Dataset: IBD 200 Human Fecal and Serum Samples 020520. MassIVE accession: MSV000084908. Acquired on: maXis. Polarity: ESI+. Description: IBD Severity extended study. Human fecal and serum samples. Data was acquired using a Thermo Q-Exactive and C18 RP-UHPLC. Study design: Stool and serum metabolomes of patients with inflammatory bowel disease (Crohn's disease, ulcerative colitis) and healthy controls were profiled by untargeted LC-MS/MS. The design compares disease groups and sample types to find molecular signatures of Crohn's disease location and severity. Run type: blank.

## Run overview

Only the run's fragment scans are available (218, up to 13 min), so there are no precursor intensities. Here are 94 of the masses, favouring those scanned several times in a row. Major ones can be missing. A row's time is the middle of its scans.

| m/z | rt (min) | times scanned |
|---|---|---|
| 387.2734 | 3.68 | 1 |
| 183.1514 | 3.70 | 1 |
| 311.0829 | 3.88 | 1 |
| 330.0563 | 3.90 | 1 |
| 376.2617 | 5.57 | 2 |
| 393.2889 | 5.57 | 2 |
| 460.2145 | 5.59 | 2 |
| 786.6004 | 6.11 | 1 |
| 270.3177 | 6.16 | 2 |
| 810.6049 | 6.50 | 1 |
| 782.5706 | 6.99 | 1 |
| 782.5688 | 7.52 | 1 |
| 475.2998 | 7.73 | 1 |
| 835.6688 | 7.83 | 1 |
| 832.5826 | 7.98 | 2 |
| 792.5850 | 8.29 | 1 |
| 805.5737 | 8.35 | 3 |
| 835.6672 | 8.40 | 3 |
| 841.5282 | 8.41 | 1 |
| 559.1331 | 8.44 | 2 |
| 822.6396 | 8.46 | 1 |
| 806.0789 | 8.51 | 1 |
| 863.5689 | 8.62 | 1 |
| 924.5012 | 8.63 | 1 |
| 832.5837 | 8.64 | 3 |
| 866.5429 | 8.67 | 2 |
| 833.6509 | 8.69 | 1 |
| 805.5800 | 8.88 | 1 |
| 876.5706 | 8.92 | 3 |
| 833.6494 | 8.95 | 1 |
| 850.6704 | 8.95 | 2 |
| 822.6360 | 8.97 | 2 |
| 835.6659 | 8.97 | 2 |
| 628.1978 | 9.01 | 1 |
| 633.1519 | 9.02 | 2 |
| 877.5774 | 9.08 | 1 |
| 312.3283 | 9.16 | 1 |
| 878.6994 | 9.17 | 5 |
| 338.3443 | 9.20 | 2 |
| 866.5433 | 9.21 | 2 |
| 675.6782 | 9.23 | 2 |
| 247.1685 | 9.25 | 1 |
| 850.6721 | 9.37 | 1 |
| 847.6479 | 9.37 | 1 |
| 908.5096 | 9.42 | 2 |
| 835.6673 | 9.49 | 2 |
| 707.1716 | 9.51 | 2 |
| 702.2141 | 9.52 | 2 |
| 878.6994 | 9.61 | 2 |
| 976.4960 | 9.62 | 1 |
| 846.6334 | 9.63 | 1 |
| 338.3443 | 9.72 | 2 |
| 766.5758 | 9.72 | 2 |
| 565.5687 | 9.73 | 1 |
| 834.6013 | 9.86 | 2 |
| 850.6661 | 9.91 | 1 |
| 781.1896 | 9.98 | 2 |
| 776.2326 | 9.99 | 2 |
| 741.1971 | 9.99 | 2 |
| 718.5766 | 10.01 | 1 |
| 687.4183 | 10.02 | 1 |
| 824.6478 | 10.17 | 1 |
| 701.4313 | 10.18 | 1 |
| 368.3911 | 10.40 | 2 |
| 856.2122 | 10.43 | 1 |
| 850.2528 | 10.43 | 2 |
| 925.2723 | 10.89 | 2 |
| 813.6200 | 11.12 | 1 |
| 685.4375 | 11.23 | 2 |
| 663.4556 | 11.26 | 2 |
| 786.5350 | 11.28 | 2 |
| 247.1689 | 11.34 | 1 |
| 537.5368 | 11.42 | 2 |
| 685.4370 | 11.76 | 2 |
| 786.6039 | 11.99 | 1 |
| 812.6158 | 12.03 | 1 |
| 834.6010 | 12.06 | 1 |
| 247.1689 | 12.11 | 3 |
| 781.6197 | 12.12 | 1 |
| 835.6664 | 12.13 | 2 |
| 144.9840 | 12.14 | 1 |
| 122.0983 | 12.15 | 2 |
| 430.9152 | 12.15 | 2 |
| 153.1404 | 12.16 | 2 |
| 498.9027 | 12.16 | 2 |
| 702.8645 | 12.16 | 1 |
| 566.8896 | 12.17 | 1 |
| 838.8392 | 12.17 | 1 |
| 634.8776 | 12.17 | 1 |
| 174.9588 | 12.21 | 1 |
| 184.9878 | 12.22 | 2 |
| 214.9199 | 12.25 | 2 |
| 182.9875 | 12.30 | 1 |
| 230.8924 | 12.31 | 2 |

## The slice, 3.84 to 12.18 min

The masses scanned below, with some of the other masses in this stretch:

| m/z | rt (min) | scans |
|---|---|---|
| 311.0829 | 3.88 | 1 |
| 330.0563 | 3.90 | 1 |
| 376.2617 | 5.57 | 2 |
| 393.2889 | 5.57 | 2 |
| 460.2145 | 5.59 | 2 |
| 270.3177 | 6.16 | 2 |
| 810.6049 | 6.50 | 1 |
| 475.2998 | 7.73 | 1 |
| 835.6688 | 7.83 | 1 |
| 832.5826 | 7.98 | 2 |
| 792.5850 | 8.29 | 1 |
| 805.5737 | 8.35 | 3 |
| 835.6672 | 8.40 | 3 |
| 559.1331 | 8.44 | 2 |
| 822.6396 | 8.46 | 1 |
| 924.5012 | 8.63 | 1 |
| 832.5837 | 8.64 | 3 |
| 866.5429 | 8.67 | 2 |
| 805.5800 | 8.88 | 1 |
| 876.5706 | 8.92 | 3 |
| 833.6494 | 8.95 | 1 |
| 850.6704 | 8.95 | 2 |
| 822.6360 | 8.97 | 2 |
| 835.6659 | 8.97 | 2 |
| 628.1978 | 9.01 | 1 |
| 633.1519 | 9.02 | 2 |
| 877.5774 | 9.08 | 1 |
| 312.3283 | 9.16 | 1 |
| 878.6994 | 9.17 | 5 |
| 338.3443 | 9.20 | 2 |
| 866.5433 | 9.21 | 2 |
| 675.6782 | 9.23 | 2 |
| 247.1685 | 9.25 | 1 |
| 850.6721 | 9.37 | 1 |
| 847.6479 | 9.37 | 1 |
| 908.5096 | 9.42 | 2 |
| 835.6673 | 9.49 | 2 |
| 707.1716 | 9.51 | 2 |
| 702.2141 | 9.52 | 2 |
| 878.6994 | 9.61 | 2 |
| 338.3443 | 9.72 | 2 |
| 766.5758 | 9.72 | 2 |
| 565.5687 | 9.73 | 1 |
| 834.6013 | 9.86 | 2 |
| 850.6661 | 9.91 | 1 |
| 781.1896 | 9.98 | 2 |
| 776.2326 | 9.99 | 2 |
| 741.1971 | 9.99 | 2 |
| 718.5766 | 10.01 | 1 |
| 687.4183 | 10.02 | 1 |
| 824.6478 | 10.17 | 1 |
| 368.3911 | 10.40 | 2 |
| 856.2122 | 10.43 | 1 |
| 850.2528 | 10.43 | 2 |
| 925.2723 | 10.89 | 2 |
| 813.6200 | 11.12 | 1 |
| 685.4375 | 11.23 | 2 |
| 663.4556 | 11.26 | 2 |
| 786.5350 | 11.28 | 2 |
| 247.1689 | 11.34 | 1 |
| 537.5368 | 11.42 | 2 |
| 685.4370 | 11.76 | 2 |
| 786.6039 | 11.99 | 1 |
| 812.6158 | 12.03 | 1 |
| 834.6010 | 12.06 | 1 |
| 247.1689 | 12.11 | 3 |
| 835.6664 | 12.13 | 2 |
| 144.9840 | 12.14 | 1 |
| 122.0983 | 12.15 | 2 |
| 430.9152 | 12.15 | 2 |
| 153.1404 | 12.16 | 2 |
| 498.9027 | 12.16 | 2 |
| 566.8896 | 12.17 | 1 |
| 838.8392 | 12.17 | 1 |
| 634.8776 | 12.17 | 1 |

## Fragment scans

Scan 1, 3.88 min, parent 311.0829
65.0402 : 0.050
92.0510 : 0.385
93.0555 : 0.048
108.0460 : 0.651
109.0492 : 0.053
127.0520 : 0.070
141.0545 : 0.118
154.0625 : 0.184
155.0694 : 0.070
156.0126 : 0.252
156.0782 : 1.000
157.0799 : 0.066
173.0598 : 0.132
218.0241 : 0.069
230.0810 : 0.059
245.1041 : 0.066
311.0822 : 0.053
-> [M+H]+ of C12H14N4O4S, probably Sulfadimethoxine, COc1cc(NS(=O)(=O)c2ccc(N)cc2)nc(OC)n1. Estimated probability 0.77. Likely class: Benzene and substituted derivatives.
Peak assignments:
  311.0822 C12H15N4O4S+ precursor
  245.1041 C12H13N4O2+ loss of H2O2S
  218.0241 C6H8N3O4S+ (*S(=O)(=O)Nc1cc(OC)nc(OC)n1)
  156.0126 C6H6NO2S+ (*S(=O)(=O)c1ccc(N)cc1)
  155.0694 C8H11O3+
  141.0545 C7H9O3+
  65.0402 C5H5+
Structure candidates for C12H14N4O4S [M+H]+, most likely first:
  77% Sulfadimethoxine, COc1cc(NS(=O)(=O)c2ccc(N)cc2)nc(OC)n1
  9% sulphamoprine, COc1cc(OC)nc(NS(=O)(=O)c2ccc(N)cc2)n1
  5% Sulfadoxine, COc1ncnc(NS(=O)(=O)c2ccc(N)cc2)c1OC
  9% other

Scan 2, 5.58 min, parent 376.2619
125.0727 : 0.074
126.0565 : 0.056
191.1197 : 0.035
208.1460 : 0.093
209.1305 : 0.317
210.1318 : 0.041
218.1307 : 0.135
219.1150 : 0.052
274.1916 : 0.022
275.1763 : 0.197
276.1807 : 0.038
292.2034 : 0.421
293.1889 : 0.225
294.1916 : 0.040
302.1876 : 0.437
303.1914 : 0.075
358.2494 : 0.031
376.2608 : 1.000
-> [M+H]+ of C21H33N3O3, probably CC(C)(C)C(=O)Nc1cc(NC(=O)C(C)(C)C)cc(NC(=O)C(C)(C)C)c1. Estimated probability 0.71. Likely class: Benzene and substituted derivatives.
Peak assignments:
  376.2608 C21H34N3O3+ precursor
  358.2494 C21H32N3O2+ loss of H2O
  302.1876 C17H24N3O2+ loss of C4H10O
  275.1763 C16H23N2O2+ (*c1cc(NC(=O)C(C)(C)C)cc(NC(=O)C(C)(C)C)c1)
  274.1916 C16H24N3O+
  219.1150 C12H15N2O2+
  209.1305 C11H17N2O2+
  191.1197 C11H15N2O+
  126.0565 C6H8NO2+
  125.0727 C6H9N2O+
Structure candidates for C21H33N3O3 [M+H]+, most likely first:
  71% CC(C)(C)C(=O)Nc1cc(NC(=O)C(C)(C)C)cc(NC(=O)C(C)(C)C)c1
  29% other

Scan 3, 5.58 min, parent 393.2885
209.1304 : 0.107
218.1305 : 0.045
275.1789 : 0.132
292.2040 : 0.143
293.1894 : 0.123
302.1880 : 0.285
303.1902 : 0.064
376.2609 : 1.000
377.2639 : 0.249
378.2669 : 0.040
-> Comes out with scan 2, and together they fit one molecule, C21H33N3O3, as [M+H]+ there and [M+NH4]+ here. [M+NH4]+ of C21H33N3O3; best candidate, uncertain: CC(C)(C)C(=O)Nc1cc(NC(=O)C(C)(C)C)cc(NC(=O)C(C)(C)C)c1. Estimated probability 0.67. Likely class: Benzene and substituted derivatives.
Peak assignments:
  376.2609 C21H34N3O3+ loss of NH3
  292.2040 C16H26N3O2+
Structure candidates for C21H33N3O3 [M+NH4]+, most likely first:
  67% CC(C)(C)C(=O)Nc1cc(NC(=O)C(C)(C)C)cc(NC(=O)C(C)(C)C)c1
  5% N-[3,5-bis(2-methylbutanoylamino)phenyl]-2-methylbutanamide, CCC(C)C(=O)Nc1cc(NC(=O)C(C)CC)cc(NC(=O)C(C)CC)c1
  28% other

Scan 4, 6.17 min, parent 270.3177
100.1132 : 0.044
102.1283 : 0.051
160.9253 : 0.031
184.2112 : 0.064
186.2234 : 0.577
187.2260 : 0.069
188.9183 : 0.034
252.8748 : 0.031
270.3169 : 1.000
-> Best ion formula, uncertain: C18H40N+. Estimated probability 0.87. Likely class: Organonitrogen compounds. This scan alone may not settle the call.
Peak assignments:
  270.3169 C18H40N+ precursor
  186.2234 C12H28N+ loss of C6H12
  102.1283 C6H16N+
  100.1132 C6H14N+

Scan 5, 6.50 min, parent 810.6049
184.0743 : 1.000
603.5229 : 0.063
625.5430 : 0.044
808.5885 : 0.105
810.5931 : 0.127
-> Likely formula C46H84NO8P ([M+H]+, ion C46H85NO8P+). Estimated probability 0.81.

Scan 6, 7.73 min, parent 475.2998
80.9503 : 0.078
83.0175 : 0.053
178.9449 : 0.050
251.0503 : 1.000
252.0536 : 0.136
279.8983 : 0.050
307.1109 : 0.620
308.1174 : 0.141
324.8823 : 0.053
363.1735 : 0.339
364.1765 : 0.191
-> Likely formula C28H43O4P ([M+H]+, ion C28H44O4P+). Estimated probability 0.88. Likely class: Organic phosphoric acids and derivatives.
Peak assignments:
  363.1735 C20H28O4P+
  307.1109 C16H20O4P+

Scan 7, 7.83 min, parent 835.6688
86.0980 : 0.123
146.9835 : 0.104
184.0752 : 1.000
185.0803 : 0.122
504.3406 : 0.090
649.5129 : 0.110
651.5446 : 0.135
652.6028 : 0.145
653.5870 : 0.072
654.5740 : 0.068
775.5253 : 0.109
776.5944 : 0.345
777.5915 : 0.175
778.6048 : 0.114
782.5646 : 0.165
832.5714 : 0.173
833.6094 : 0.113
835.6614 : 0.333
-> Likely formula C49H91N2O6P ([M+H]+, ion C49H92N2O6P+). Estimated probability 0.72.
Peak assignments:
  835.6614 C49H92N2O6P+ precursor
  778.6048 C46H85NO6P+ loss of C3H7N
  777.5915 C45H82N2O6P+ loss of C4H10
  776.5944 C46H83NO6P+ loss of C3H9N
  652.6028 C44H78NO2+
  504.3406 C26H51NO6P+
  146.9835 C4H4O4P+
  86.0980 C5H12N+

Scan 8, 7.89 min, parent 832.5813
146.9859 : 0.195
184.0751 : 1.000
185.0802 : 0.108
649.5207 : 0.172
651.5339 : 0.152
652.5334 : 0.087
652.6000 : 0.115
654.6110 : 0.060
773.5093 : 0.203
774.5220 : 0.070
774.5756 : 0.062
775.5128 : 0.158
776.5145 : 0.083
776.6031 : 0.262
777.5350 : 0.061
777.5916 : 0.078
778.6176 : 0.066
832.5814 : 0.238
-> Best ion formula, uncertain: C46H84NNaO8P+. Estimated probability 0.61. Likely class: Glycerophospholipids.
Peak assignments:
  832.5814 C46H84NNaO8P+ precursor
  776.5145 C42H76NNaO8P+ loss of C4H8
  773.5093 C43H75NaO8P+ loss of C3H9N
  146.9859 C4H4O4P+

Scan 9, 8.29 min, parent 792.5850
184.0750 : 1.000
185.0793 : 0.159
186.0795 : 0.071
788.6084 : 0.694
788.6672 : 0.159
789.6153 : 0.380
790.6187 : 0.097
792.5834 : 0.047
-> Likely formula C46H82NO7P ([M+H]+, ion C46H83NO7P+). Much of the strong signal is not assigned to this ion.

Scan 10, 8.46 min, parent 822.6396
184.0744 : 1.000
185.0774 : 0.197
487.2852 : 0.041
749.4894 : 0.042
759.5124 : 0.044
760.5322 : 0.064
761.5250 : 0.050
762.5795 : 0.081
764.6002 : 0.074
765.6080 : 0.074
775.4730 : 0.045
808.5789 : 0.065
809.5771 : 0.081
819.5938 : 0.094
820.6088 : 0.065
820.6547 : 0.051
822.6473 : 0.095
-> Best ion formula, uncertain: C48H89NO7P+. Estimated probability 0.56.
Peak assignments:
  765.6080 C46H86O6P+ loss of C2H3NO
  764.6002 C45H83NO6P+ loss of C3H6O
  762.5795 C45H81NO6P+ loss of C3H8O
  487.2852 C25H44O7P+

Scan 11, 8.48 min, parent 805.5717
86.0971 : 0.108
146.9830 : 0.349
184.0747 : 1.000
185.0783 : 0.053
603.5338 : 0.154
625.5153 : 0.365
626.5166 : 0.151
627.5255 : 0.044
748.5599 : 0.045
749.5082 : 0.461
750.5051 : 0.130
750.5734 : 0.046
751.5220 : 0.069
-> Best ion formula, uncertain: C42H82N2O10P+. This scan alone may not settle the call. Estimated probability 0.80.
Peak assignments:
  751.5220 C38H76N2O10P+ loss of C4H6
  749.5082 C38H74N2O10P+ loss of C4H8
  146.9830 C4H4O4P+
  86.0971 C5H12N+

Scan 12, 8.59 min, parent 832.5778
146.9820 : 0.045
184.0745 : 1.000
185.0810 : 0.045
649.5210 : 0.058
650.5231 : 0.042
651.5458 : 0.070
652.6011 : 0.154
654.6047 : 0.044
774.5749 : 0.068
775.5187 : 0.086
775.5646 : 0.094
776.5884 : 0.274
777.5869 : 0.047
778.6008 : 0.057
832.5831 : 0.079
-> Likely formula C48H82NO8P ([M+H]+, ion C48H83NO8P+). Estimated probability 0.83. Likely class: Glycerophospholipids.
Peak assignments:
  832.5831 C48H83NO8P+ precursor
  777.5869 C46H82O7P+ loss of C2HNO
  776.5884 C46H83NO6P+ loss of C2O2
  775.5646 C46H80O7P+ loss of C2H3NO
  775.5187 C45H76O8P+ loss of C3H7N
  774.5749 C46H81NO6P+ loss of C2H2O2
  185.0810 C9H13O4+

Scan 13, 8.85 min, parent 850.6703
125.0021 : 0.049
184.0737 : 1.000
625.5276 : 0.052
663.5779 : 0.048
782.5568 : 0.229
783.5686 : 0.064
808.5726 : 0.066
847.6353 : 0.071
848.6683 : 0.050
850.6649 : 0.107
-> Best ion formula, uncertain: C50H93NO7P+. Estimated probability 0.61.
Peak assignments:
  850.6649 C50H93NO7P+ precursor
  625.5276 C38H74O4P+

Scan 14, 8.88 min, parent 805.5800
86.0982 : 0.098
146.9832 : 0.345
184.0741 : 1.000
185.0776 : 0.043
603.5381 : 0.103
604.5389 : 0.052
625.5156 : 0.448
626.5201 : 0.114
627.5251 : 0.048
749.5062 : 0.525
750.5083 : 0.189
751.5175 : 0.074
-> Best ion formula, uncertain: C42H82N2O10P+. This scan alone may not settle the call. Estimated probability 0.68.
Peak assignments:
  751.5175 C38H76N2O10P+ loss of C4H6
  749.5062 C38H74N2O10P+ loss of C4H8
  604.5389 C35H75NO4P+
  146.9832 C4H4O4P+
  86.0982 C5H12N+

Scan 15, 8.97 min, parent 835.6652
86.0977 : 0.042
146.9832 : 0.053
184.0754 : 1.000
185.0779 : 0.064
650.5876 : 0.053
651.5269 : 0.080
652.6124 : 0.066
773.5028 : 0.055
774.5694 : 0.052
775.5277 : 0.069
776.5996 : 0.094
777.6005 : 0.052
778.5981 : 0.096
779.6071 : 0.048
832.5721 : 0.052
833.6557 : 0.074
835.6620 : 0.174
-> Likely the lipid SM 44:5;O2 (C49H91N2O6P, [M+H]+). Estimated probability 0.74.
Peak assignments:
  779.6071 C45H84N2O6P+ loss of C4H8
  776.5996 C46H83NO6P+ loss of C3H9N
  184.0754 C12H10NO+
  146.9832 C4H4O4P+
  86.0977 C5H12N+

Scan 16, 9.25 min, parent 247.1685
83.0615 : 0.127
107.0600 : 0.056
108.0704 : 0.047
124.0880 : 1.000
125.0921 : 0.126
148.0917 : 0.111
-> Best ion formula, uncertain: C12H19N6+. Estimated probability 0.74.
Peak assignments:
  124.0880 C6H10N3+
  107.0600 C6H7N2+
  83.0615 C4H7N2+

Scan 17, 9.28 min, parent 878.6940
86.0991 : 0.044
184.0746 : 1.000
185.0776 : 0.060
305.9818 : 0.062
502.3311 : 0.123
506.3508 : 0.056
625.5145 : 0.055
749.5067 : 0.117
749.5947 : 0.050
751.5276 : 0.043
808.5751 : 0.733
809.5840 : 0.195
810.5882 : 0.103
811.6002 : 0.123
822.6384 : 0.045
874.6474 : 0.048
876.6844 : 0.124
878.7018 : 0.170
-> Tentatively the lipid PC O-44:5 (C52H96NO7P, [M+H]+).

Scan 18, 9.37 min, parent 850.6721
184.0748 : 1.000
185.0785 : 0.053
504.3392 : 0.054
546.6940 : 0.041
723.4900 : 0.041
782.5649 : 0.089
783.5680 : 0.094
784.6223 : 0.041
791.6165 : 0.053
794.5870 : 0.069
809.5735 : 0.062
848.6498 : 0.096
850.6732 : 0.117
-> Likely formula C50H92NO7P ([M+H]+, ion C50H93NO7P+). This scan alone may not settle the call. Estimated probability 0.70.
Peak assignments:
  850.6732 C50H93NO7P+ precursor
  784.6223 C45H87NO7P+ loss of C5H6
  504.3392 C26H51NO6P+

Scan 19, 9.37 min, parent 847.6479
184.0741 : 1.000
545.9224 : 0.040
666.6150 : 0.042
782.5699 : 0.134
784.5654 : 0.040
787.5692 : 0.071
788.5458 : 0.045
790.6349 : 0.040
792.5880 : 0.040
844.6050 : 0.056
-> Tentatively the lipid PC 38:2;O (C46H88NO9P, [M+NH4]+). Estimated probability 0.61.
Peak assignments:
  790.6349 C44H89NO8P+ loss of C2H3NO

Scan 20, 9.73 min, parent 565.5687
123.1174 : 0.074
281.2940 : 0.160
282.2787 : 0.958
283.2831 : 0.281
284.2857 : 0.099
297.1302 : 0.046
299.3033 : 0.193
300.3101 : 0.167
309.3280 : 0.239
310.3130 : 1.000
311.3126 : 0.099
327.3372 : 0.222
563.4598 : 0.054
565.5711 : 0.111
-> [M+H]+ of C36H72N2O2; probably N-[2-(hexadecanoylamino)ethyl]octadecanamide, CCCCCCCCCCCCCCCCCC(=O)NCCNC(=O)CCCCCCCCCCCCCCC or a near isomer. Estimated probability 0.73. Likely class: Fatty Acyls.
Peak assignments:
  565.5711 C36H73N2O2+ precursor
  327.3372 C20H43N2O+
  310.3130 C20H40NO+
  309.3280 C20H41N2+
  299.3033 C18H39N2O+
  282.2787 C18H36NO+
  281.2940 C18H37N2+
  123.1174 C9H15+

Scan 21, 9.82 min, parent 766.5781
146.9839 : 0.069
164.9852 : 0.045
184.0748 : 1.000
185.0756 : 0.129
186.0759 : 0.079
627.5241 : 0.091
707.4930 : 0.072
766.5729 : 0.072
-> Best ion formula, uncertain: C44H81NO7P+. Estimated probability 0.84. Likely class: Glycerophospholipids.
Peak assignments:
  766.5729 C44H81NO7P+ precursor
  707.4930 C41H72O7P+ loss of C3H9N
  186.0759 C8H12NO4+
  146.9839 C4H4O4P+

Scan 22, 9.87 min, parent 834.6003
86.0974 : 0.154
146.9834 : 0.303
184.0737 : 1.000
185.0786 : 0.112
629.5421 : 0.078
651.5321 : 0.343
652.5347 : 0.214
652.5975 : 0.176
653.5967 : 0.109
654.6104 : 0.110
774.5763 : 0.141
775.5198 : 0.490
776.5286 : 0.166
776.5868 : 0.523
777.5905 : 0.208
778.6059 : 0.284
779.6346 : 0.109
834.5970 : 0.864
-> Likely the lipid PC 40:6 (C48H84NO8P, [M+H]+). Estimated probability 0.87.
Peak assignments:
  834.5970 C48H85NO8P+ precursor
  778.6059 C46H85NO6P+ loss of C2O2
  776.5868 C46H83NO6P+ loss of C2H2O2
  776.5286 C44H75NO8P+ loss of C4H10
  775.5198 C45H76O8P+ loss of C3H9N
  774.5763 C46H81NO6P+ loss of C2H4O2
  146.9834 C4H4O4P+
  86.0974 C5H12N+

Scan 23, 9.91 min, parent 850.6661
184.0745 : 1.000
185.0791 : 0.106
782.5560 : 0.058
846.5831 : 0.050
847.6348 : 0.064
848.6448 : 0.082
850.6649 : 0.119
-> Likely formula C50H92NO7P ([M+H]+, ion C50H93NO7P+). Estimated probability 0.77.

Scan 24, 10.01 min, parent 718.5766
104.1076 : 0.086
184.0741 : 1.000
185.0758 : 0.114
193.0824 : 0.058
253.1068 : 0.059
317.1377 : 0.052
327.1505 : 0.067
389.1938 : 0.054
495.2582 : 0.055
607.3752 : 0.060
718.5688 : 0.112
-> Likely the lipid PC O-32:1 (C40H80NO7P, [M+H]+). Estimated probability 0.72.
Peak assignments:
  718.5688 C40H81NO7P+ precursor
  104.1076 C5H14NO+

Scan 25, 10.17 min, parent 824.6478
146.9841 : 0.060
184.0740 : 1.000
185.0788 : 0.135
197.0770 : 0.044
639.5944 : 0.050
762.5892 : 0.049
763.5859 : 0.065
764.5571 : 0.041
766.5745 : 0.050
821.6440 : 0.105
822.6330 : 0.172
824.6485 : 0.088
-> Likely the lipid PC O-40:4 (C48H90NO7P, [M+H]+). Estimated probability 0.88.
Peak assignments:
  824.6485 C48H91NO7P+ precursor
  766.5745 C44H81NO7P+ loss of C4H10
  146.9841 C4H4O4P+

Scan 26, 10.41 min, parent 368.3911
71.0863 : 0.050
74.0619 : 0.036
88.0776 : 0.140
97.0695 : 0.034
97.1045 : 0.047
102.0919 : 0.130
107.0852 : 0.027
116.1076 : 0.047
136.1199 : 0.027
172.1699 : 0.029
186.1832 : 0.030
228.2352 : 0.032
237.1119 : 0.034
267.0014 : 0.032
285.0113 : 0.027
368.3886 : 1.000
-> Best ion formula, uncertain: C24H50NO+. This scan alone may not settle the call.

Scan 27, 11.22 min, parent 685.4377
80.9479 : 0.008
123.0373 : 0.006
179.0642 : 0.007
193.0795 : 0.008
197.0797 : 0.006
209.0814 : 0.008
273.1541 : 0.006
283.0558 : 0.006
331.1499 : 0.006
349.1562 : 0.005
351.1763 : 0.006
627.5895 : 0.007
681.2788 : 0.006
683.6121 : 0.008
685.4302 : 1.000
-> The ion is C42H63NaO4P+. This ion alone may not settle the call.

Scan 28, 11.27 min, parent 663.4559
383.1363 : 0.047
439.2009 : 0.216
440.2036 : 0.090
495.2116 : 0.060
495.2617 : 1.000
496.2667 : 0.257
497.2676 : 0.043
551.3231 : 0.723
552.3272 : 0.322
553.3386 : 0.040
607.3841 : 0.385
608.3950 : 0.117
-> [M+H]+ of C42H63O4P, probably Tris(2,4-di-tert-butylphenyl)phosphate, CC(C)(C)c1ccc(OP(=O)(Oc2ccc(C(C)(C)C)cc2C(C)(C)C)Oc2ccc(C(C)(C)C)cc2C(C)(C)C)c(C(C)(C)C)c1. Estimated probability 0.84. Likely class: Organic phosphoric acids and derivatives.
Peak assignments:
  607.3841 C38H56O4P+ loss of C4H8
  553.3386 C34H50O4P+
  551.3231 C34H48O4P+
  495.2617 C30H40O4P+
  439.2009 C26H32O4P+
  383.1363 C22H24O4P+
Structure candidates for C42H63O4P [M+H]+, most likely first:
  84% Tris(2,4-di-tert-butylphenyl)phosphate, CC(C)(C)c1ccc(OP(=O)(Oc2ccc(C(C)(C)C)cc2C(C)(C)C)Oc2ccc(C(C)(C)C)cc2C(C)(C)C)c(C(C)(C)C)c1
  16% other

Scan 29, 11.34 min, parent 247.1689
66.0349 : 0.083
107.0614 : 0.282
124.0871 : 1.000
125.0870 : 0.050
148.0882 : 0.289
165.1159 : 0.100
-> Best ion formula, uncertain: C12H19N6+. Estimated probability 0.74.
Peak assignments:
  148.0882 C8H10N3+ loss of C4H9N3
  124.0871 C6H10N3+
  107.0614 C6H7N2+
  66.0349 C4H4N+

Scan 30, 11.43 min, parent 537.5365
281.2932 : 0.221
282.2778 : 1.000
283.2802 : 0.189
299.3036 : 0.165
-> Tentatively N-[2-(hexadecanoylamino)ethyl]hexadecanamide, CCCCCCCCCCCCCCCC(=O)NCCNC(=O)CCCCCCCCCCCCCCC or a related isomer (C34H68N2O2, [M+H]+). Estimated probability 0.67.
Peak assignments:
  299.3036 C18H39N2O+
  282.2778 C18H36NO+
  281.2932 C18H37N2+

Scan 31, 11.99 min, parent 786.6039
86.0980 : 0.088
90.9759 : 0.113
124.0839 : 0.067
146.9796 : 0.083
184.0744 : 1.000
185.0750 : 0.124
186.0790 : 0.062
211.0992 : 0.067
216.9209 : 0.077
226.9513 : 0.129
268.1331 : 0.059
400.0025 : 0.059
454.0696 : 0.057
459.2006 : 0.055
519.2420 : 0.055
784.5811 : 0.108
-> Best ion formula, uncertain: C44H85NO8P+. This scan alone may not settle the call. Estimated probability 0.82.
Peak assignments:
  86.0980 C5H12N+

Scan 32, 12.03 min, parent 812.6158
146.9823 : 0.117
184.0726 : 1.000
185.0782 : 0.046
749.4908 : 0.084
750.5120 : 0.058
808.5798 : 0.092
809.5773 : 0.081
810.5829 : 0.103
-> Likely formula C46H86NO8P ([M+H]+, ion C46H87NO8P+). Estimated probability 0.70.
Peak assignments:
  184.0726 C5H15NO4P+
  146.9823 C4H4O4P+

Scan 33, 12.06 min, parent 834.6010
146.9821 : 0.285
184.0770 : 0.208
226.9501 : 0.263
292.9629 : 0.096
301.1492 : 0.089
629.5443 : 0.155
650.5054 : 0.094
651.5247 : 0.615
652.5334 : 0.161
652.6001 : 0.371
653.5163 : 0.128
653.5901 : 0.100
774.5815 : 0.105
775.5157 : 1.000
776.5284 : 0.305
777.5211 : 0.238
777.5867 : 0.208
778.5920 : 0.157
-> Comes out with scan 32, and together they fit one molecule, C46H86NO8P, as [M+H]+ there and [M+Na]+ here. From this scan alone: Best ion formula, uncertain: C48H85NO8P+. Estimated probability 0.76. Likely class: Glycerophospholipids.
Peak assignments:
  777.5867 C46H82O7P+ loss of C2H3NO
  776.5284 C44H75NO8P+ loss of C4H10
  774.5815 C46H81NO6P+ loss of C2H4O2
  653.5901 C44H77O3+
  184.0770 C12H10NO+
  146.9821 C4H4O4P+

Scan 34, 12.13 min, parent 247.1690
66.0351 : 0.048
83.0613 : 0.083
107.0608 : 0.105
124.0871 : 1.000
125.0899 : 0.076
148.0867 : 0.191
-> Best ion formula, uncertain: C12H19N6+. Estimated probability 0.74.
Peak assignments:
  148.0867 C8H10N3+ loss of C4H9N3
  124.0871 C6H10N3+
  107.0608 C6H7N2+
  83.0613 C4H7N2+
  66.0351 C4H4N+

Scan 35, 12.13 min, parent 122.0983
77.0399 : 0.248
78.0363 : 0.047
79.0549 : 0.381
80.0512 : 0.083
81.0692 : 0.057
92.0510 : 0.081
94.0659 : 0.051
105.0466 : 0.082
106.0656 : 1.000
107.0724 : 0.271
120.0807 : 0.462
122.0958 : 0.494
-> Likely formula C8H11N ([M+H]+, ion C8H12N+). Estimated probability 0.88.
Peak assignments:
  122.0958 C8H12N+ precursor
  106.0656 C7H8N+ loss of CH4
  94.0659 C6H8N+ loss of C2H4
  92.0510 C6H6N+ loss of C2H6
  81.0692 C6H9+ loss of C2H3N
  80.0512 C5H6N+ loss of C3H6
  79.0549 C6H7+ loss of C2H5N
  77.0399 C6H5+ loss of C2H7N
Structure candidates for C8H11N [M+H]+, most likely first:
  25% 2,4,6-Trimethylpyridine, Cc1cc(C)nc(C)c1
  7% 2,4-Dimethylaniline, Cc1ccc(N)c(C)c1
  4% N,N-Dimethylaniline, CN(C)c1ccccc1
  64% other

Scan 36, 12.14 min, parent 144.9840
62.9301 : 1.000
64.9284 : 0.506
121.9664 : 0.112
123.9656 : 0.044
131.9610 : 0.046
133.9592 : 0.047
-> Reads as inorganic or metal-containing ion. Estimated probability 0.80.

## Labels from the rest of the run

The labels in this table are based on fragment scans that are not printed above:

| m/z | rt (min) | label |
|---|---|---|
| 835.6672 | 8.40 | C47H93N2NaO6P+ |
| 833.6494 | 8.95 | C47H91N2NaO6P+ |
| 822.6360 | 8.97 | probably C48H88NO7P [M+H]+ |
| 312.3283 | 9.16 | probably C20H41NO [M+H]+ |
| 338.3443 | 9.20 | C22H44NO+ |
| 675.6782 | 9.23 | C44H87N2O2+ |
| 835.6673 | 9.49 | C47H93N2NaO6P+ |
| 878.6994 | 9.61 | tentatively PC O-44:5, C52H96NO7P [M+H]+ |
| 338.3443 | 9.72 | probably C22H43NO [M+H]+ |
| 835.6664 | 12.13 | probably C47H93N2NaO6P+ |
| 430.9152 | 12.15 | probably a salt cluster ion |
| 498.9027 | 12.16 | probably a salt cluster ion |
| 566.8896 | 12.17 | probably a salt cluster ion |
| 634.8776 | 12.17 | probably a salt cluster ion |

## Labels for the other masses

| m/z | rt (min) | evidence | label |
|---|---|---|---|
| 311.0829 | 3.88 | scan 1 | likely Sulfadimethoxine, C12H14N4O4S [M+H]+, often an added standard |
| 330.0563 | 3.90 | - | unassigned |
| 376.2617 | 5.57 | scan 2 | likely CC(C)(C)C(=O)Nc1cc(NC(=O)C(C)(C)C)cc(NC(=O)C(C)(C)C)c1, C21H33N3O3 [M+H]+, usually a lab contaminant |
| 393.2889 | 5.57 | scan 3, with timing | probably [M+NH4]+ of the molecule that gives 376.2617 (C21H33N3O3), usually a lab contaminant |
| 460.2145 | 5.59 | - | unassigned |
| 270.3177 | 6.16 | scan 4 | tentatively C18H40N+ |
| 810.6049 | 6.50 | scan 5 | probably C46H84NO8P [M+H]+ |
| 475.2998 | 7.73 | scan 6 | probably C28H43O4P [M+H]+ |
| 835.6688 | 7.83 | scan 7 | probably C49H91N2O6P [M+H]+ |
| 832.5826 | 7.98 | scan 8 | tentatively C46H84NNaO8P+ |
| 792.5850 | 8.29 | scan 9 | probably C46H82NO7P [M+H]+ (the spectrum may be mixed) |
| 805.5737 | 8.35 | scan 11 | tentatively C42H82N2O10P+ |
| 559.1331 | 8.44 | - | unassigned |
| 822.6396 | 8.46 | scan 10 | tentatively C48H89NO7P+ |
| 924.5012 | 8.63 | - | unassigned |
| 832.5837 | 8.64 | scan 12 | probably C48H82NO8P [M+H]+ |
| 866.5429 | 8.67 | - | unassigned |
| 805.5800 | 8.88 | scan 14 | tentatively C42H82N2O10P+ |
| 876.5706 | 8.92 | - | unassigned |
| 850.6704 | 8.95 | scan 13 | tentatively C50H93NO7P+ |
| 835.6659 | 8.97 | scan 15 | likely SM 44:5;O2, C49H91N2O6P [M+H]+ |
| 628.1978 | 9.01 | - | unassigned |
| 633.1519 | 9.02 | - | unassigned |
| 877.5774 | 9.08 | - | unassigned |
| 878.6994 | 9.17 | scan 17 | tentatively PC O-44:5, C52H96NO7P [M+H]+ |
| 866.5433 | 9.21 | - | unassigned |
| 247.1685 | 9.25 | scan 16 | tentatively C12H19N6+ |
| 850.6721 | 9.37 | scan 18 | probably C50H92NO7P [M+H]+ |
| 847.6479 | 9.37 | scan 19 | tentatively PC 38:2;O, C46H88NO9P [M+NH4]+ |
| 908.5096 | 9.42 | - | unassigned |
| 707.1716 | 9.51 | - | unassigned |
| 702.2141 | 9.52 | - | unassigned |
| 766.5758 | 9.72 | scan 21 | tentatively C44H81NO7P+ |
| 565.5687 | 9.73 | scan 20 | likely N-[2-(hexadecanoylamino)ethyl]octadecanamide or an isomer, C36H72N2O2 [M+H]+, usually a lab contaminant |
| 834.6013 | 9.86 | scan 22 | likely PC 40:6, C48H84NO8P [M+H]+ |
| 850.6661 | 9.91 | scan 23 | probably C50H92NO7P [M+H]+ |
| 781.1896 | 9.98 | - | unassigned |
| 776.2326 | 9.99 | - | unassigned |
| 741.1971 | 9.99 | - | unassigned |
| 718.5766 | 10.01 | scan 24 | likely PC O-32:1, C40H80NO7P [M+H]+ |
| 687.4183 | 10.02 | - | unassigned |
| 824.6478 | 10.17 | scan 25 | likely PC O-40:4, C48H90NO7P [M+H]+ |
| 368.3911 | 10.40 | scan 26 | tentatively C24H50NO+ |
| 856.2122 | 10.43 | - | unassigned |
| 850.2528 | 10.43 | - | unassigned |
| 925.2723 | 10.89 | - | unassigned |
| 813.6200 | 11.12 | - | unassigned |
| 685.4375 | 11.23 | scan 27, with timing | probably [M+Na]+ of the molecule that gives 663.4556 (likely Tris(2,4-di-tert-butylphenyl)phosphate), usually a lab contaminant |
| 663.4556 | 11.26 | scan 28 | likely Tris(2,4-di-tert-butylphenyl)phosphate, C42H63O4P [M+H]+, usually a lab contaminant |
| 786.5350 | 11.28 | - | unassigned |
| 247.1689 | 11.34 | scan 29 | tentatively C12H19N6+ |
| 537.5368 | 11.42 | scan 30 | tentatively N-[2-(hexadecanoylamino)ethyl]hexadecanamide or an isomer, C34H68N2O2 [M+H]+, usually a lab contaminant |
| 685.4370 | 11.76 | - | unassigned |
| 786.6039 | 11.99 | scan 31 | tentatively C44H85NO8P+ |
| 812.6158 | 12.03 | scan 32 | probably C46H86NO8P [M+H]+ |
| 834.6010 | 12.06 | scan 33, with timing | tentatively C48H85NO8P+, though it may just be [M+Na]+ of the molecule that gives 812.6158 (C46H86NO8P) |
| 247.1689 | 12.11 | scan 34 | tentatively C12H19N6+ |
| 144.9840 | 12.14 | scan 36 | probably an inorganic or metal-containing ion |
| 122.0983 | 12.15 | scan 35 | probably C8H11N [M+H]+ |
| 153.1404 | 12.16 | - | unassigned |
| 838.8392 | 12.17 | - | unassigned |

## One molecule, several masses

- At 5.57 min, 2 masses probably come from one molecule, likely CC(C)(C)C(=O)Nc1cc(NC(=O)C(C)(C)C)cc(NC(=O)C(C)(C)C)c1 (C21H33N3O3), usually a lab contaminant: 376.2617 [M+H]+ and 393.2889 [M+NH4]+.
- At 11.26 min, 2 masses probably come from one molecule, likely Tris(2,4-di-tert-butylphenyl)phosphate (C42H63O4P), usually a lab contaminant: 663.4556 [M+H]+ and 685.4375 [M+Na]+.